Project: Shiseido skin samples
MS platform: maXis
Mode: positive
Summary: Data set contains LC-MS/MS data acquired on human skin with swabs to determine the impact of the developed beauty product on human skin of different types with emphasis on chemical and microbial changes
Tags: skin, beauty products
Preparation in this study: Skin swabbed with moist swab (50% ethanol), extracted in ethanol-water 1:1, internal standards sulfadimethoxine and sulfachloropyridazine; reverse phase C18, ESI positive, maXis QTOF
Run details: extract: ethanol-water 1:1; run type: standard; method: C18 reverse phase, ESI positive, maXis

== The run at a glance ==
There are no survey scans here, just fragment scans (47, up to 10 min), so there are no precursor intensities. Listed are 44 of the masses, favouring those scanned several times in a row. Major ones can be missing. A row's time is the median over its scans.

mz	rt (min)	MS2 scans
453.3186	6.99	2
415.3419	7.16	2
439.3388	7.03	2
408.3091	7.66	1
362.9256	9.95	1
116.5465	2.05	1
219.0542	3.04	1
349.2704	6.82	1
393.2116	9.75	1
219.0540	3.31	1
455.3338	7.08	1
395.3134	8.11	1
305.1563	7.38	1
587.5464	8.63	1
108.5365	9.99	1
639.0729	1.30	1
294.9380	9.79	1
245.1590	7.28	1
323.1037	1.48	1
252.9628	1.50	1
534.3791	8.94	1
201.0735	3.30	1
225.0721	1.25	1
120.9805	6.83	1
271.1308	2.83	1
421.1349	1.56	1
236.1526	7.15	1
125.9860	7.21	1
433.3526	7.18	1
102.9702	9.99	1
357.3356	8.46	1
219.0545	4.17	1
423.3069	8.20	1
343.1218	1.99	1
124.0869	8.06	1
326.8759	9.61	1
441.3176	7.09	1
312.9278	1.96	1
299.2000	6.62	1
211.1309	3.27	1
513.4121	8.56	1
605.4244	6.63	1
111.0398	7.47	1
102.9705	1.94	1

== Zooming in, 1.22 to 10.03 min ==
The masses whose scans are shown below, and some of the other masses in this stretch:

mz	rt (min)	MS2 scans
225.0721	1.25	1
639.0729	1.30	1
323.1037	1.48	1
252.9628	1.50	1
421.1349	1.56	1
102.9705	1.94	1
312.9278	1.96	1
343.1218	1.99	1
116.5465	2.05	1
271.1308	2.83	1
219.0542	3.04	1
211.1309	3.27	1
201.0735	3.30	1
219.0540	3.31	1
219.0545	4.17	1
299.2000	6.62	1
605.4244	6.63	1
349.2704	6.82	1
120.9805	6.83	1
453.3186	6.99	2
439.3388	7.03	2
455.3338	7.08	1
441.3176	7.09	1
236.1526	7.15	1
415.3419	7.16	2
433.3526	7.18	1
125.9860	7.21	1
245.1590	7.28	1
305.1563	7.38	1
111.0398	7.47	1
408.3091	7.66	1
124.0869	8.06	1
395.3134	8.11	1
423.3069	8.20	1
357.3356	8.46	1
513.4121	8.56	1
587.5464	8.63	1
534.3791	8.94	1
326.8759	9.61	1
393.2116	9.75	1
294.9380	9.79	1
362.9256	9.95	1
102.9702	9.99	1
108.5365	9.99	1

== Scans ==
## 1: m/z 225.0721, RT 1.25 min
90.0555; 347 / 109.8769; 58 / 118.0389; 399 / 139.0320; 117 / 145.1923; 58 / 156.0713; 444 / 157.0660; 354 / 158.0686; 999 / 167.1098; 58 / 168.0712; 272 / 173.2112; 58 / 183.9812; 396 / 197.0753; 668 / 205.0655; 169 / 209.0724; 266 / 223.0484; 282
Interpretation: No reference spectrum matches. Formula: undetermined. Precursor loses HF to 205.0655, CO to 197.0753. Low-mass fragments fit 90.0555 C3H8NO2+.

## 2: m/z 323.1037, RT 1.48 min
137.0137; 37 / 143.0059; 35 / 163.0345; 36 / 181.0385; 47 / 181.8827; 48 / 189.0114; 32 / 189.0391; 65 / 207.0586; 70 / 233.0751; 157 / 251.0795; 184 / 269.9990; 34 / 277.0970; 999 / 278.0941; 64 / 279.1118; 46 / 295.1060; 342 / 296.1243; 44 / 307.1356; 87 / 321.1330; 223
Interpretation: Ion formula probably C18H15N2O4+. This scan alone may not settle the call. Confidence 0.75.
Peak assignments: m/z 295.1060 C17H15N2O3+ (CO lost); m/z 279.1118 C17H15N2O2+ (CO2 lost); m/z 277.0970 C17H13N2O2+ (CH2O2 lost); m/z 251.0795 C15H11N2O2+ (C3H4O2 lost)

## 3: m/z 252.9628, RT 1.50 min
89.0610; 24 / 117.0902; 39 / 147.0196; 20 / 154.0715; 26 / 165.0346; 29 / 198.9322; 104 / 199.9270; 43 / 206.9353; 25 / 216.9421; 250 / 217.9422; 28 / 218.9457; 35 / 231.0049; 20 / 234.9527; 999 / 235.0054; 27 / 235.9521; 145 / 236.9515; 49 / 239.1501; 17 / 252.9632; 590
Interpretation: Reads as inorganic or metal-containing ion. Confidence 0.80.

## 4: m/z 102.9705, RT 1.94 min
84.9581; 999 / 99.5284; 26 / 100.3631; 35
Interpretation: Reads as inorganic or metal-containing ion. This scan alone may not settle the call. Confidence 0.76.

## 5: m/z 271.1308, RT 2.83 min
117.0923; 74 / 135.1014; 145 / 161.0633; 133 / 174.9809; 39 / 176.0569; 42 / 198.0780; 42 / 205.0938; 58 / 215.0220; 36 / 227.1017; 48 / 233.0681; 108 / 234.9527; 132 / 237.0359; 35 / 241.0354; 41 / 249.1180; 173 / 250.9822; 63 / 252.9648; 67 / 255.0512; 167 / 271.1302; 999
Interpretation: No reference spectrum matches. Formula: undetermined. Low-mass fragments fit 135.1014 C6H15O3+.

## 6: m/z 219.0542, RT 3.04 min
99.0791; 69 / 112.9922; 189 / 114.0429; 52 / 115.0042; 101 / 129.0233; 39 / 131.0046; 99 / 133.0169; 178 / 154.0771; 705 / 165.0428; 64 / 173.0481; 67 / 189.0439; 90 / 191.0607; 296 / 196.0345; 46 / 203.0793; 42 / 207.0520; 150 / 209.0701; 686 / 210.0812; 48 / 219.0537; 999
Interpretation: Ion formula probably C14H7N2O+. This ion alone may not settle the call. Some main peaks are unassigned, so the spectrum may be mixed.

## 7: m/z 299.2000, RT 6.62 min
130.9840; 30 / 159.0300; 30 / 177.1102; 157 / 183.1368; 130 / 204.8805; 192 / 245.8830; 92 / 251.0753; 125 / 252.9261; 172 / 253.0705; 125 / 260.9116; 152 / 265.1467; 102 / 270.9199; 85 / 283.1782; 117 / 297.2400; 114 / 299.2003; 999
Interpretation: Ion formula probably C18H28NaO2+. This ion alone may not settle the call.

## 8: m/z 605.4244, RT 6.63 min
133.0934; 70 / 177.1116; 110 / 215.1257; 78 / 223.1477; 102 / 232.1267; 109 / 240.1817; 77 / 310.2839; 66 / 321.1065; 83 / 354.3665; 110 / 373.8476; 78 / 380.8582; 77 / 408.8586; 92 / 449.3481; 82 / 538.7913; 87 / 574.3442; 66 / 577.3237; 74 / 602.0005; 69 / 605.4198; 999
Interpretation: Ion formula probably C30H62NaO10+. This ion alone may not settle the call.

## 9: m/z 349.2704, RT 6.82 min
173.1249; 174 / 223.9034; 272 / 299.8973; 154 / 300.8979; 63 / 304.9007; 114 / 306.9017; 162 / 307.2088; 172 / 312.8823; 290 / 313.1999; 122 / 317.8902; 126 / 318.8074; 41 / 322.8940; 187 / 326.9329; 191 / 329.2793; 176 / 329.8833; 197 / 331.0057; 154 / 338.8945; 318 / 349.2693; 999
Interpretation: Ion formula probably C20H38NaO3+. This ion alone may not settle the call.

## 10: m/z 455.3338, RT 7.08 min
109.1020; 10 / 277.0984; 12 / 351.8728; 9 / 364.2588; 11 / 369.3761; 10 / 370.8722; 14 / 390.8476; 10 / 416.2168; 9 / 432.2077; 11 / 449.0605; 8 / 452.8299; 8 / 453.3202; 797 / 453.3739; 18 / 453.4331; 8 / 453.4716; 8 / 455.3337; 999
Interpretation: Ion formula probably C24H48NaO6+. This ion alone may not settle the call.

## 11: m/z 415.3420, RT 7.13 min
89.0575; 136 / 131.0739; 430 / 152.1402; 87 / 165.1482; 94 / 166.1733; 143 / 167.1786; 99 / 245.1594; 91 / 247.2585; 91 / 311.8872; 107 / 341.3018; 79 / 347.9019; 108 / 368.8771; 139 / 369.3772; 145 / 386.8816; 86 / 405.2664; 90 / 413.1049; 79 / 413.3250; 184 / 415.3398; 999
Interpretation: Ion formula probably C24H47O5+. This ion alone may not settle the call.

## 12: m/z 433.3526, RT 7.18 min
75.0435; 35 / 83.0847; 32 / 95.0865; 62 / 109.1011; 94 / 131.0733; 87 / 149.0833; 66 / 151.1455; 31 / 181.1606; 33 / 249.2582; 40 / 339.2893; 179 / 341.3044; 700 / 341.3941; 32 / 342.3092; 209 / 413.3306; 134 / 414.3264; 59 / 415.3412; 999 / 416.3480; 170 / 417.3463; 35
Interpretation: [M+H]+ of C24H48O6; a weak lead is 3-(2,3-Dihydroxypropoxy)-2-hydroxypropyl stearate, CCCCCCCCCCCCCCCCCC(=O)OCC(O)COCC(O)CO or something close to it. Confidence 0.52.
Ranked candidates for C24H48O6 [M+H]+: 3-(2,3-Dihydroxypropoxy)-2-hydroxypropyl stearate, CCCCCCCCCCCCCCCCCC(=O)OCC(O)COCC(O)CO: 0.34; CC(C)CCCCCCCCCCCCCCC(=O)OCC(O)COCC(O)CO: 0.11; [2-(2,3-dihydroxypropoxy)-3-hydroxypropyl] octadecanoate, CCCCCCCCCCCCCCCCCC(=O)OCC(CO)OCC(O)CO: 0.03; other: 0.52
Peak assignments: m/z 415.3412 C24H47O5+ (H2O lost); m/z 341.3044 C21H41O3+ (C3H8O3 lost); m/z 339.2893 C21H39O3+; m/z 109.1011 C8H13+; m/z 95.0865 C7H11+

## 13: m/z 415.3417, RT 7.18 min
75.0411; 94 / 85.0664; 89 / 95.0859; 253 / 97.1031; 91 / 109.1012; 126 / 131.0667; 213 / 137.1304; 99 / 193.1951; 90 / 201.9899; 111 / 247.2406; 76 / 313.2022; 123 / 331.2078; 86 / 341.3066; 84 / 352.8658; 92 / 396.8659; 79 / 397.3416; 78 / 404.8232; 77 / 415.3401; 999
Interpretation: Composition C24H47O5+; not identified further. This ion alone may not settle the call.

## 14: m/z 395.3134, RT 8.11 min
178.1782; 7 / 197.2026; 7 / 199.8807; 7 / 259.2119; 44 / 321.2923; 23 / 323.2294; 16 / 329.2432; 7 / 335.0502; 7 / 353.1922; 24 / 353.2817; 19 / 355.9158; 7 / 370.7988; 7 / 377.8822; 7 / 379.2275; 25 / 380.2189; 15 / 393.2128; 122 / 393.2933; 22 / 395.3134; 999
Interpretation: Ion formula probably C24H43O4+. This scan alone may not settle the call.

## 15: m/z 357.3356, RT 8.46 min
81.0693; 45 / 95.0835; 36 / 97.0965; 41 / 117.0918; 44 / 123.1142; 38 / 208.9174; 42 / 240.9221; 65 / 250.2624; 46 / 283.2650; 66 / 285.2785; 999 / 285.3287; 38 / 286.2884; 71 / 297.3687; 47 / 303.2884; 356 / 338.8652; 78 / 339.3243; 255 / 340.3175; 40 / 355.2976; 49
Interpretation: Likely formula C22H44O3 ([M+H]+, ion C22H45O3+). Confidence 0.81.
Peak assignments: m/z 339.3243 C22H43O2+ (H2O lost); m/z 303.2884 C18H39O3+ (C4H6 lost); m/z 285.2785 C18H37O2+ (C4H8O lost); m/z 283.2650 C18H35O2+ (C4H10O lost); m/z 117.0918 C6H13O2+; m/z 81.0693 C6H9+

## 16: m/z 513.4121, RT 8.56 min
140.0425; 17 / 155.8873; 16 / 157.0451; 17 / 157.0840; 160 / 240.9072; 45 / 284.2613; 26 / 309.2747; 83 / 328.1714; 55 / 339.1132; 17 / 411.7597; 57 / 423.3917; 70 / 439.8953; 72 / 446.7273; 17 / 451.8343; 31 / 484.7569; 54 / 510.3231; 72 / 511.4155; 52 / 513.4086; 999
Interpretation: Composition C28H58NaO6+; not identified further. This ion alone may not settle the call.

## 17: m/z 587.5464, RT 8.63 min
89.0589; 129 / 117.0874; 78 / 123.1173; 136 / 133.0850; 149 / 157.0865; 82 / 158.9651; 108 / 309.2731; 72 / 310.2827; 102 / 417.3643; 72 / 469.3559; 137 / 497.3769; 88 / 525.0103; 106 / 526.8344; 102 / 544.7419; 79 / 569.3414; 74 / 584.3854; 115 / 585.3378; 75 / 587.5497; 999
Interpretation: Ion formula probably C36H72N2NaO2+. This ion alone may not settle the call.

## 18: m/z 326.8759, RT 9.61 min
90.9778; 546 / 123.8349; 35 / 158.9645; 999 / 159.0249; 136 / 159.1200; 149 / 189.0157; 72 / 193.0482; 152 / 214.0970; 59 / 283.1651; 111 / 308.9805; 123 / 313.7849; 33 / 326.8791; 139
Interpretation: Likely salt cluster ion: C2H6O6Cl2Na4K+. This scan alone may not settle the call. Confidence 0.94.

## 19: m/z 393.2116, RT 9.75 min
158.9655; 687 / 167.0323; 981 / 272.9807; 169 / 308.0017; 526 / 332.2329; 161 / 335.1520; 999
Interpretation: Ion formula probably C16H34NaO9+. This ion alone may not settle the call.

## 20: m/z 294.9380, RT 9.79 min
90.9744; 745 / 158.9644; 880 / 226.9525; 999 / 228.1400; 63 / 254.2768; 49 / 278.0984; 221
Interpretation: Reads as salt cluster ion. Confidence 0.97.

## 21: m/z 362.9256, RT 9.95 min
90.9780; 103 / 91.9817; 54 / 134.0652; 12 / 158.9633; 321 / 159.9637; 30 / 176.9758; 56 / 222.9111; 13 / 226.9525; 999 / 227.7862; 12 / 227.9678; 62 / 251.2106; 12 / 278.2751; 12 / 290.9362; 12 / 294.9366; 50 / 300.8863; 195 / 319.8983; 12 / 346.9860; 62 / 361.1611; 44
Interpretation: Reads as salt cluster ion. Confidence 0.80.

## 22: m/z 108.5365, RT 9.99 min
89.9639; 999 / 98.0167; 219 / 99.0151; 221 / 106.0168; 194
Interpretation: Reads as inorganic or metal-containing ion. This scan alone may not settle the call. Confidence 0.78.

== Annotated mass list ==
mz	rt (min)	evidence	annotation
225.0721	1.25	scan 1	no label
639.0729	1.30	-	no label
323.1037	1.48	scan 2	tentatively C18H15N2O4+
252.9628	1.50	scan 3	probably an inorganic or metal-containing ion
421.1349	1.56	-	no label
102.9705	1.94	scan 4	probably an inorganic or metal-containing ion
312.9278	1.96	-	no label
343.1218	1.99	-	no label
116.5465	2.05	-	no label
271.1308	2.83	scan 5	no label
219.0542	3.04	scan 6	tentatively C14H7N2O+ (the spectrum may be mixed)
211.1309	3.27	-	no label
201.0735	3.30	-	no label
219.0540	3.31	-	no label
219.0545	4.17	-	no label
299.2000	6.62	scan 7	tentatively C18H28NaO2+
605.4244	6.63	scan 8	tentatively C30H62NaO10+
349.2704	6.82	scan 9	tentatively C20H38NaO3+
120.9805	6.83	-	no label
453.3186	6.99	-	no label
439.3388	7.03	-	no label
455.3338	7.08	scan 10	tentatively C24H48NaO6+
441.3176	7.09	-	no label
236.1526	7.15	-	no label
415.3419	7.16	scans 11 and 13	tentatively C24H47O5+
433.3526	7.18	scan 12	tentatively 3-(2,3-Dihydroxypropoxy)-2-hydroxypropyl stearate or an isomer, C24H48O6 [M+H]+, usually a lab contaminant
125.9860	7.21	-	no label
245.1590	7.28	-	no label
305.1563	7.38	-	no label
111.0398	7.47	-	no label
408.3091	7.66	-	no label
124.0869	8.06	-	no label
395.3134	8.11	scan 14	tentatively C24H43O4+
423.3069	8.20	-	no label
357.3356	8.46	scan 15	probably C22H44O3 [M+H]+
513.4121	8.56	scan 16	probably C28H58NaO6+
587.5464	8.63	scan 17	tentatively C36H72N2NaO2+
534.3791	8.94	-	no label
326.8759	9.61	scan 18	probably a salt cluster ion
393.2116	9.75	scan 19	tentatively C16H34NaO9+
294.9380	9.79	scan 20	probably a salt cluster ion
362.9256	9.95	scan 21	probably a salt cluster ion
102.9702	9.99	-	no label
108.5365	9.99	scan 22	probably an inorganic or metal-containing ion